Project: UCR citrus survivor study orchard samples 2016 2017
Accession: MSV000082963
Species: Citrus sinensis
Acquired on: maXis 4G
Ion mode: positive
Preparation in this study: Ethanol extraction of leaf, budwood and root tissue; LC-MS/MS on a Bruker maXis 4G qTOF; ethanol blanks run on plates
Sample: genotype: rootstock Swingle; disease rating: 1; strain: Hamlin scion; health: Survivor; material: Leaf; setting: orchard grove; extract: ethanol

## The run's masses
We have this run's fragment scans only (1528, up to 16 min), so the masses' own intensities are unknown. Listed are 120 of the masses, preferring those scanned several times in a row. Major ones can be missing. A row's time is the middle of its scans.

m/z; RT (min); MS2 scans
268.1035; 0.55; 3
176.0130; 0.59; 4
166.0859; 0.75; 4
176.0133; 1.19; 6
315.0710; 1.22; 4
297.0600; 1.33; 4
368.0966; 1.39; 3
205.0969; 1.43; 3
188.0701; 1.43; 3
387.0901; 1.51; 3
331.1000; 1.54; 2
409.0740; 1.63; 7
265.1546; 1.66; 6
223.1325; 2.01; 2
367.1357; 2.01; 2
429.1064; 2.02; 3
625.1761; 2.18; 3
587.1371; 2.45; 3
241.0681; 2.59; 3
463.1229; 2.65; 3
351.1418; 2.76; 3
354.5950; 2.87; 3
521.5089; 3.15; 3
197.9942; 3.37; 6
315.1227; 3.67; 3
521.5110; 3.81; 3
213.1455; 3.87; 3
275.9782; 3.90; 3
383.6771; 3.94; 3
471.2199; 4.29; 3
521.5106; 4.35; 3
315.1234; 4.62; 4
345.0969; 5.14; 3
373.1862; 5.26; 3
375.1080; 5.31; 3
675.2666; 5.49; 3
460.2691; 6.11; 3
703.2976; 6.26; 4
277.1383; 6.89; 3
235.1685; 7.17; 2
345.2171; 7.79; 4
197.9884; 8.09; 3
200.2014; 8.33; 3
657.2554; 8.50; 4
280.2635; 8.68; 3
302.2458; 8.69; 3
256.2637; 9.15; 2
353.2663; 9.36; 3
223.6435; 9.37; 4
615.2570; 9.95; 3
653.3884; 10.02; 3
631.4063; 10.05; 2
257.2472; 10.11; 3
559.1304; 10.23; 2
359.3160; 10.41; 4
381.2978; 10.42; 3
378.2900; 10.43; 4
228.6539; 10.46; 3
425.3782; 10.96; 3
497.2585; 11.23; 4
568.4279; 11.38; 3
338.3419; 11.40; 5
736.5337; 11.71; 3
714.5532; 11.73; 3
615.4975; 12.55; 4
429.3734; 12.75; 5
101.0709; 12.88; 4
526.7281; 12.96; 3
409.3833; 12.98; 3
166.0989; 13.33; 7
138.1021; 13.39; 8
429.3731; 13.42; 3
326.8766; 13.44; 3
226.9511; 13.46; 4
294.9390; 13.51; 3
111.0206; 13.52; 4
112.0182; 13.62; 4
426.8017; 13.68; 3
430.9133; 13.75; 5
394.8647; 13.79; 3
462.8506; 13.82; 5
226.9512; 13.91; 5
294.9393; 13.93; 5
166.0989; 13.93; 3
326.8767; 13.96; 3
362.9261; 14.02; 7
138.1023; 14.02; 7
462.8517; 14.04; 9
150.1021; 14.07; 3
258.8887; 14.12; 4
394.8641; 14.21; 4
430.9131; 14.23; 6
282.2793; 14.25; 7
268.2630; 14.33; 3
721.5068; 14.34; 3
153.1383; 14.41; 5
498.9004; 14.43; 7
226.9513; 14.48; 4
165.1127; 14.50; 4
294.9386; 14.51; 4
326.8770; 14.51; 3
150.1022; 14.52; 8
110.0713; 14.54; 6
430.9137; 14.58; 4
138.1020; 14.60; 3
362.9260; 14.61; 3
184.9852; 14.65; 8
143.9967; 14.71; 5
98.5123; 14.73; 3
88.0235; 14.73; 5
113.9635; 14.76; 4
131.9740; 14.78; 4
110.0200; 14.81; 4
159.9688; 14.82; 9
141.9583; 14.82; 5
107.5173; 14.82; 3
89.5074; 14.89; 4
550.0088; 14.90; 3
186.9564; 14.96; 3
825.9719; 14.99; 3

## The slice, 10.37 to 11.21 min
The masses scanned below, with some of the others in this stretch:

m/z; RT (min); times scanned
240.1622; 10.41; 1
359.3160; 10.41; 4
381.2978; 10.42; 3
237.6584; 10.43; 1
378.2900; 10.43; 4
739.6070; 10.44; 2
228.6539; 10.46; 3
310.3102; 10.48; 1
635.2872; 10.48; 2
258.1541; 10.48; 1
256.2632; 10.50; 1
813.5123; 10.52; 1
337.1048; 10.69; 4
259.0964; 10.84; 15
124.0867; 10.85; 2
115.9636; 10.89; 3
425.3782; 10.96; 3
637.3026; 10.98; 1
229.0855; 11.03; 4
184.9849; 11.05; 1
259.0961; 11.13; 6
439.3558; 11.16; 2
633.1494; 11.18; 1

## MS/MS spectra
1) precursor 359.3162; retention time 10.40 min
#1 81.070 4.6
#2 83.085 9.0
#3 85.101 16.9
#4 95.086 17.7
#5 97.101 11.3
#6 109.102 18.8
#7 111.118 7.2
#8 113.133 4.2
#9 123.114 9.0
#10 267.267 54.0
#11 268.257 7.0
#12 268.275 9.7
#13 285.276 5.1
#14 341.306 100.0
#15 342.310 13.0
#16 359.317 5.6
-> Composition C21H43O4+; not identified further.
Fragment ions: 81.070 = C6H9+; 83.085 = C6H11+; 85.101 = C6H13+; 95.086 = C7H11+; 97.101 = C7H13+; 109.102 = C8H13+; 111.118 = C8H15+; 113.133 = C8H17+; 267.267 = C18H35O+; 285.276 = C18H37O2+; 341.306 = C21H41O3+; 359.317 = C21H43O4+ (precursor)

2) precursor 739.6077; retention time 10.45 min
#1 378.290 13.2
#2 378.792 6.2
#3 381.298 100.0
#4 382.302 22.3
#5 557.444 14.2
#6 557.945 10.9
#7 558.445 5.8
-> Composition C42H84NaO8+; not identified further.
Fragment ions: 557.444 = C32H61O7+

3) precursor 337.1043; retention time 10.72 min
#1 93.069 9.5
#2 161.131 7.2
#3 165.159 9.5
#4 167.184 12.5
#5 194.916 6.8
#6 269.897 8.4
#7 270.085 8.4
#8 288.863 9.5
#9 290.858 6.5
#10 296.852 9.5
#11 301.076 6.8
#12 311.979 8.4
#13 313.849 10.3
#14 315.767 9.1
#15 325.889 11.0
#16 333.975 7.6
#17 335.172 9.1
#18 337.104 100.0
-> Tentative composition C18H18NaO5+. This scan alone may not settle the call.

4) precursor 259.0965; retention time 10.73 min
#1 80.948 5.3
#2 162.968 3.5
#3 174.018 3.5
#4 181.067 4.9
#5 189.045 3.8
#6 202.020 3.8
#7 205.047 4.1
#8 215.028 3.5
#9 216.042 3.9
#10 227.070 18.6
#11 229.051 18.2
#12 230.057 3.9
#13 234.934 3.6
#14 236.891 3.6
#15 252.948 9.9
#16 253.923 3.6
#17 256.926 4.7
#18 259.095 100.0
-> Composition C15H15O4+; not identified further.

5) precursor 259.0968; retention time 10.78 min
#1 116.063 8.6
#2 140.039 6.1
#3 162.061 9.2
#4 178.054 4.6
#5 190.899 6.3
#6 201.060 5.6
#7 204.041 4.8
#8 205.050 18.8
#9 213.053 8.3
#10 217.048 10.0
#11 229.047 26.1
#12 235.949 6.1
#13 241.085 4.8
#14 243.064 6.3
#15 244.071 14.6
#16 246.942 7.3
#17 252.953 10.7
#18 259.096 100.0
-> Composition C15H15O4+; not identified further.

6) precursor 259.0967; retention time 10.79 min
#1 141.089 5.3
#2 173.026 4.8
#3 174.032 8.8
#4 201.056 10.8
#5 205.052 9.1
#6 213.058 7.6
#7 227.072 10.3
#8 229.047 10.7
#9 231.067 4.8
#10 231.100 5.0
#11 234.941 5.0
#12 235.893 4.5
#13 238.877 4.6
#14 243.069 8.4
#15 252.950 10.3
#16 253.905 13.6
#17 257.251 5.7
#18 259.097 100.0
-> Tentative composition C15H15O4+.

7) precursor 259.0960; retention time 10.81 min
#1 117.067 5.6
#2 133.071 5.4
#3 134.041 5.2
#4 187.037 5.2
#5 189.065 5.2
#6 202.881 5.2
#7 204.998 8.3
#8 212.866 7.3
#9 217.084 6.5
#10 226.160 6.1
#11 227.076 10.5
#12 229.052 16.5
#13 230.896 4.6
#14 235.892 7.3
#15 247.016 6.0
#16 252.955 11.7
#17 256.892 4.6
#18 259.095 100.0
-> Tentative composition C15H15O4+.

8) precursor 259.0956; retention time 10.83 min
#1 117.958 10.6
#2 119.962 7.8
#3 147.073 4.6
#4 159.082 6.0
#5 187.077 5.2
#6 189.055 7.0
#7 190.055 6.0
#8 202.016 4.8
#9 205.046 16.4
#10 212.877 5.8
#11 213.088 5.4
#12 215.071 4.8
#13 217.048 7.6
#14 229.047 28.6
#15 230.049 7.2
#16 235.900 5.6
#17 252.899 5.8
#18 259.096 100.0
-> Tentative composition C15H15O4+.

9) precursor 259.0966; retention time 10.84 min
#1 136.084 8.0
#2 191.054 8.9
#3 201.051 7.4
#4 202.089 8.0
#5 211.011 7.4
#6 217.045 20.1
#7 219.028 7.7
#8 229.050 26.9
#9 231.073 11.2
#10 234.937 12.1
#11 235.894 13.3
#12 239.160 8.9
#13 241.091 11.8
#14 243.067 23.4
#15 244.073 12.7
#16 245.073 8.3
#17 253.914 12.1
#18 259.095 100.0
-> Composition C15H15O4+; not identified further.

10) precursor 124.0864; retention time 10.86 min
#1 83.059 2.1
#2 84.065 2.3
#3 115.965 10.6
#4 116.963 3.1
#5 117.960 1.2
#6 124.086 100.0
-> Composition C6H10N3+; not identified further. This scan alone may not settle the call.

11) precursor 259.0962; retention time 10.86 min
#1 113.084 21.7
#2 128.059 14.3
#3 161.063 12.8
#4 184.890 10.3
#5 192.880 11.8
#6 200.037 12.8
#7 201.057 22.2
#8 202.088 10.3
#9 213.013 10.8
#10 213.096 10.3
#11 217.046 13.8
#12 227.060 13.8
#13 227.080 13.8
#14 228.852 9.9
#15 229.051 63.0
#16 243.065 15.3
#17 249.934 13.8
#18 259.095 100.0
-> Tentative composition C15H15O4+. Much of the strong signal is not assigned to this ion.

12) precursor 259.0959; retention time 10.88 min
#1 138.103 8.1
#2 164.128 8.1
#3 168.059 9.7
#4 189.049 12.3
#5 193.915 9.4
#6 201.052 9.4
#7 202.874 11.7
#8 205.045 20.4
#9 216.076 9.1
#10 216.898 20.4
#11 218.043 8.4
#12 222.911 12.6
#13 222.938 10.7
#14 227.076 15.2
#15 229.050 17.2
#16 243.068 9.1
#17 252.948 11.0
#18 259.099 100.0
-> Tentative composition C15H15O4+.

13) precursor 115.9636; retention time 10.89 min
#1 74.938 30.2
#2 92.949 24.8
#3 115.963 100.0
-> Reads as inorganic or metal-containing ion. This scan alone may not settle the call.

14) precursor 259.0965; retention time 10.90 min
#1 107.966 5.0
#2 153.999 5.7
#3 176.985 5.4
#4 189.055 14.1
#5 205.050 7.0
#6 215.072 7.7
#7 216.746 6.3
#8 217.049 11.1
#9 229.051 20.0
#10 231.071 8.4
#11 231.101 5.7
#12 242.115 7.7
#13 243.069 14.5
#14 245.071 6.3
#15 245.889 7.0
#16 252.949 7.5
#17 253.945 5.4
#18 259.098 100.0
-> Composition C15H15O4+; not identified further.

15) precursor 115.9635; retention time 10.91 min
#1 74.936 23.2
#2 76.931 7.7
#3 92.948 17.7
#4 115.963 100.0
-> Reads as inorganic or metal-containing ion. This scan alone may not settle the call.

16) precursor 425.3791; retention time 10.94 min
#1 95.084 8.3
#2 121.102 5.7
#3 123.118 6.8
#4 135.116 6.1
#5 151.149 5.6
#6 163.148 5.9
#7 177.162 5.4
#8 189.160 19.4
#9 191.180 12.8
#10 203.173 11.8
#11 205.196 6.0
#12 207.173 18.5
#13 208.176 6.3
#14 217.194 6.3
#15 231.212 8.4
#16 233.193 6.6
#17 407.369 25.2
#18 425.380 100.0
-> Composition C30H49O+; not identified further.
Fragment ions: 121.102 = C9H13+; 123.118 = C9H15+; 135.116 = C10H15+; 151.149 = C11H19+; 163.148 = C12H19+; 177.162 = C13H21+; 191.180 = C14H23+; 205.196 = C15H25+; 207.173 = C14H23O+; 217.194 = C16H25+; 231.212 = C17H27+; 407.369 = C30H47+; 425.380 = C30H49O+ (precursor)

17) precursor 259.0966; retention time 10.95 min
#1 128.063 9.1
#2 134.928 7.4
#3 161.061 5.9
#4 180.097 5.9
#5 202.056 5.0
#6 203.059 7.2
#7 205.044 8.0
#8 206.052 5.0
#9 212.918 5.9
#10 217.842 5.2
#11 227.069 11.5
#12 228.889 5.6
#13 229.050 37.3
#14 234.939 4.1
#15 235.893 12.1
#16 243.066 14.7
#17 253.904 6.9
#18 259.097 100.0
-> [M+H]+ of C15H14O4; a weak lead is Xanthoxyletin, COc1c2c(cc3oc(=O)ccc13)OC(C)(C)C=C2 or something close to it.

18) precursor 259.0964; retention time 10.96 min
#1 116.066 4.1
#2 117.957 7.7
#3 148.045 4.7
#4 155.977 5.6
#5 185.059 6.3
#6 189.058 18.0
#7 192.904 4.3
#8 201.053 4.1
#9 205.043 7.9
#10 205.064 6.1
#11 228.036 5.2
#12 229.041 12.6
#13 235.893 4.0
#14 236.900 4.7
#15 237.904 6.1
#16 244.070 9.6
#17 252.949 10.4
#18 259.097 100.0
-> Tentative composition C15H15O4+.

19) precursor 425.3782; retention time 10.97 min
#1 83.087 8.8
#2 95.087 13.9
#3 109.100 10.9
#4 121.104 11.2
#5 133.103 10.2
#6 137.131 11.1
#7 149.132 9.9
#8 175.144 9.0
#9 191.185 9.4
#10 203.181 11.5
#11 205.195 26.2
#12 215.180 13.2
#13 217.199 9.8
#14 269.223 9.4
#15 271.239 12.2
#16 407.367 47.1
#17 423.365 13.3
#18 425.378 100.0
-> Composition C30H49O+; not identified further. Likely class: Prenol lipids.
Fragment ions: 83.087 = C6H11+; 95.087 = C7H11+; 109.100 = C8H13+; 137.131 = C10H17+; 149.132 = C11H17+; 203.181 = C15H23+; 205.195 = C15H25+; 215.180 = C16H23+; 271.239 = C20H31+; 407.367 = C30H47+; 425.378 = C30H49O+ (precursor)

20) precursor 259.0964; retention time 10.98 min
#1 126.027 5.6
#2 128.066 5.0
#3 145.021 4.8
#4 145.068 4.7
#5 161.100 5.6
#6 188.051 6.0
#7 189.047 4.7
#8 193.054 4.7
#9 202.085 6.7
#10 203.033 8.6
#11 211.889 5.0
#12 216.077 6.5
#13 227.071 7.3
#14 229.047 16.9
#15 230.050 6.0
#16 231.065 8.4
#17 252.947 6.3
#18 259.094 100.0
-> Composition C15H15O4+; not identified further.

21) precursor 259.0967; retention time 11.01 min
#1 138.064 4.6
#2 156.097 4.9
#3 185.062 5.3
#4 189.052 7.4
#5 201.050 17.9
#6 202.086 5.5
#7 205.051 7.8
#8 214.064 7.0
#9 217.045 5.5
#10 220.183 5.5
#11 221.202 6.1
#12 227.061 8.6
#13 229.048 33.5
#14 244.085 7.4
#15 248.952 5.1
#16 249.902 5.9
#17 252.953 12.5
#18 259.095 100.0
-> Ion C15H15O4+, likely [M+H]+ of C15H14O4; structure open.

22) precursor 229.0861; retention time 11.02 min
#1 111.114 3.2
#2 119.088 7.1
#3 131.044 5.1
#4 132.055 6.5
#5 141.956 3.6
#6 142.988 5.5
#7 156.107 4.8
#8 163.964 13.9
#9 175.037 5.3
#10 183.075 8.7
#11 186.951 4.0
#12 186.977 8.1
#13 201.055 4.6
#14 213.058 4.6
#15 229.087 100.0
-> Tentative composition C14H13O3+.

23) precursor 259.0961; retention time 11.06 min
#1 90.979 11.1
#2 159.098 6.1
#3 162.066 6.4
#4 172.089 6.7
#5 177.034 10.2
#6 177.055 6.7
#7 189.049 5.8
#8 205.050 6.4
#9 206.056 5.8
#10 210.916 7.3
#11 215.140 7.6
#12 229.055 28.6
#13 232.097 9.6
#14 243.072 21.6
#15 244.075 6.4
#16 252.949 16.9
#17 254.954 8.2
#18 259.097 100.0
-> Composition C15H15O4+; not identified further. This scan alone may not settle the call.

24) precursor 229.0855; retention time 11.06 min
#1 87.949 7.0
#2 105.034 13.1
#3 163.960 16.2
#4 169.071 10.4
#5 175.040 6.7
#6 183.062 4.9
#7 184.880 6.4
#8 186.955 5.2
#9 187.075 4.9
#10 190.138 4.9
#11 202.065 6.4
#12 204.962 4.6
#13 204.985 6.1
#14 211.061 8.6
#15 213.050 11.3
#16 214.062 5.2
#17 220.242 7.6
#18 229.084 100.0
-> Composition C14H13O3+; not identified further. This scan alone may not settle the call.

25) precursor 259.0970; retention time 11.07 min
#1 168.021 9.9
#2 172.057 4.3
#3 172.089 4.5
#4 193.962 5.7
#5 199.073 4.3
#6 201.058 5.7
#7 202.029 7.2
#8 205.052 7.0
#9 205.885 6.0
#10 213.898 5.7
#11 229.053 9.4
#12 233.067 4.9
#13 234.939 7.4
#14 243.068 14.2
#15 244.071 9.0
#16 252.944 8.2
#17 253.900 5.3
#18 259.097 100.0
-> Composition C15H15O4+; not identified further. This scan alone may not settle the call.

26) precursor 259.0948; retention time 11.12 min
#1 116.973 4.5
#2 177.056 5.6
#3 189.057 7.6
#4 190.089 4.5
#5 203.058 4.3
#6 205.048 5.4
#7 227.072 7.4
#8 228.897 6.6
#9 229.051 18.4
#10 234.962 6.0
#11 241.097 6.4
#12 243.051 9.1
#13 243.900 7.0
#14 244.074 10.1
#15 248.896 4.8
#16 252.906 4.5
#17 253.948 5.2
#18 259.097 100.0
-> Composition C15H15O4+; not identified further. This scan alone may not settle the call.

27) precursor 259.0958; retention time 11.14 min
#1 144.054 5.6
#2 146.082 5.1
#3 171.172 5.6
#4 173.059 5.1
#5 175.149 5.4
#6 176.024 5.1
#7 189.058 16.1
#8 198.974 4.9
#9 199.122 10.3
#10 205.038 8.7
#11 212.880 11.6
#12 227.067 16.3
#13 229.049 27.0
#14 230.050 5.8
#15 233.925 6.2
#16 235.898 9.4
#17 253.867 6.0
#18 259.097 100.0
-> Tentative composition C15H15O4+.

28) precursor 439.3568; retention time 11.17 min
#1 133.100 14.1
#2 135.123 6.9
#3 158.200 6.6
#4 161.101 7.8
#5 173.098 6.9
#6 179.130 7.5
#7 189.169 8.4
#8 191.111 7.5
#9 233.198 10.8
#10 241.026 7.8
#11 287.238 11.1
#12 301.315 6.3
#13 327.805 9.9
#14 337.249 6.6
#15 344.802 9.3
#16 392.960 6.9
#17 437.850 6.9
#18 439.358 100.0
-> Tentative composition C30H47O2+.

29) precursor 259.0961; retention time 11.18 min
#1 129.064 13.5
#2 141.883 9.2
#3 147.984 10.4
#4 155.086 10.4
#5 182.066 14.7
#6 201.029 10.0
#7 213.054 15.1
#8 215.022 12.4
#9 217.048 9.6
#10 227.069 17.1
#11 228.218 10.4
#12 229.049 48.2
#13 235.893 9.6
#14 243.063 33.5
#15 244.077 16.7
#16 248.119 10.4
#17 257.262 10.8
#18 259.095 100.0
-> Composition C15H15O4+; not identified further.

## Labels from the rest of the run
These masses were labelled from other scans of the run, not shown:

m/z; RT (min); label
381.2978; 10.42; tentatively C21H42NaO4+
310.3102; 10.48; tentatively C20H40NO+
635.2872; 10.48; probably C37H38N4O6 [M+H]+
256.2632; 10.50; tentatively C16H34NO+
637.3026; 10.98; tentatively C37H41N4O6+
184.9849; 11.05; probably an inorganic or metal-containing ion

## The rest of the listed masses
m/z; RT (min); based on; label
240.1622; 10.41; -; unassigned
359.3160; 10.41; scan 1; C21H43O4+
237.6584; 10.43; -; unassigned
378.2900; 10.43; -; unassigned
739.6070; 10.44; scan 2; C42H84NaO8+
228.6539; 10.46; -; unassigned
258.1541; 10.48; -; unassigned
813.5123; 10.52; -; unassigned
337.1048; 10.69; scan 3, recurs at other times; tentatively C18H18NaO5+ (perhaps background, or a peak's tail)
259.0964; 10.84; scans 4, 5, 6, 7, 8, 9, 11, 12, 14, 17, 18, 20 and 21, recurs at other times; tentatively Xanthoxyletin or an isomer, C15H14O4 [M+H]+ (perhaps background, or a peak's tail)
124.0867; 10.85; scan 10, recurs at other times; probably C6H10N3+ (perhaps background, or a peak's tail)
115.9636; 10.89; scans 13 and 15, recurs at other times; probably an inorganic or metal-containing ion (perhaps background, or a peak's tail)
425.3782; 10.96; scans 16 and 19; C30H49O+
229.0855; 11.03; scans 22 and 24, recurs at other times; tentatively C14H13O3+ (perhaps background, or a peak's tail)
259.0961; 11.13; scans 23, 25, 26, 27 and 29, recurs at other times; probably C15H15O4+ (perhaps background, or a peak's tail)
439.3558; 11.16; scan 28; tentatively C30H47O2+
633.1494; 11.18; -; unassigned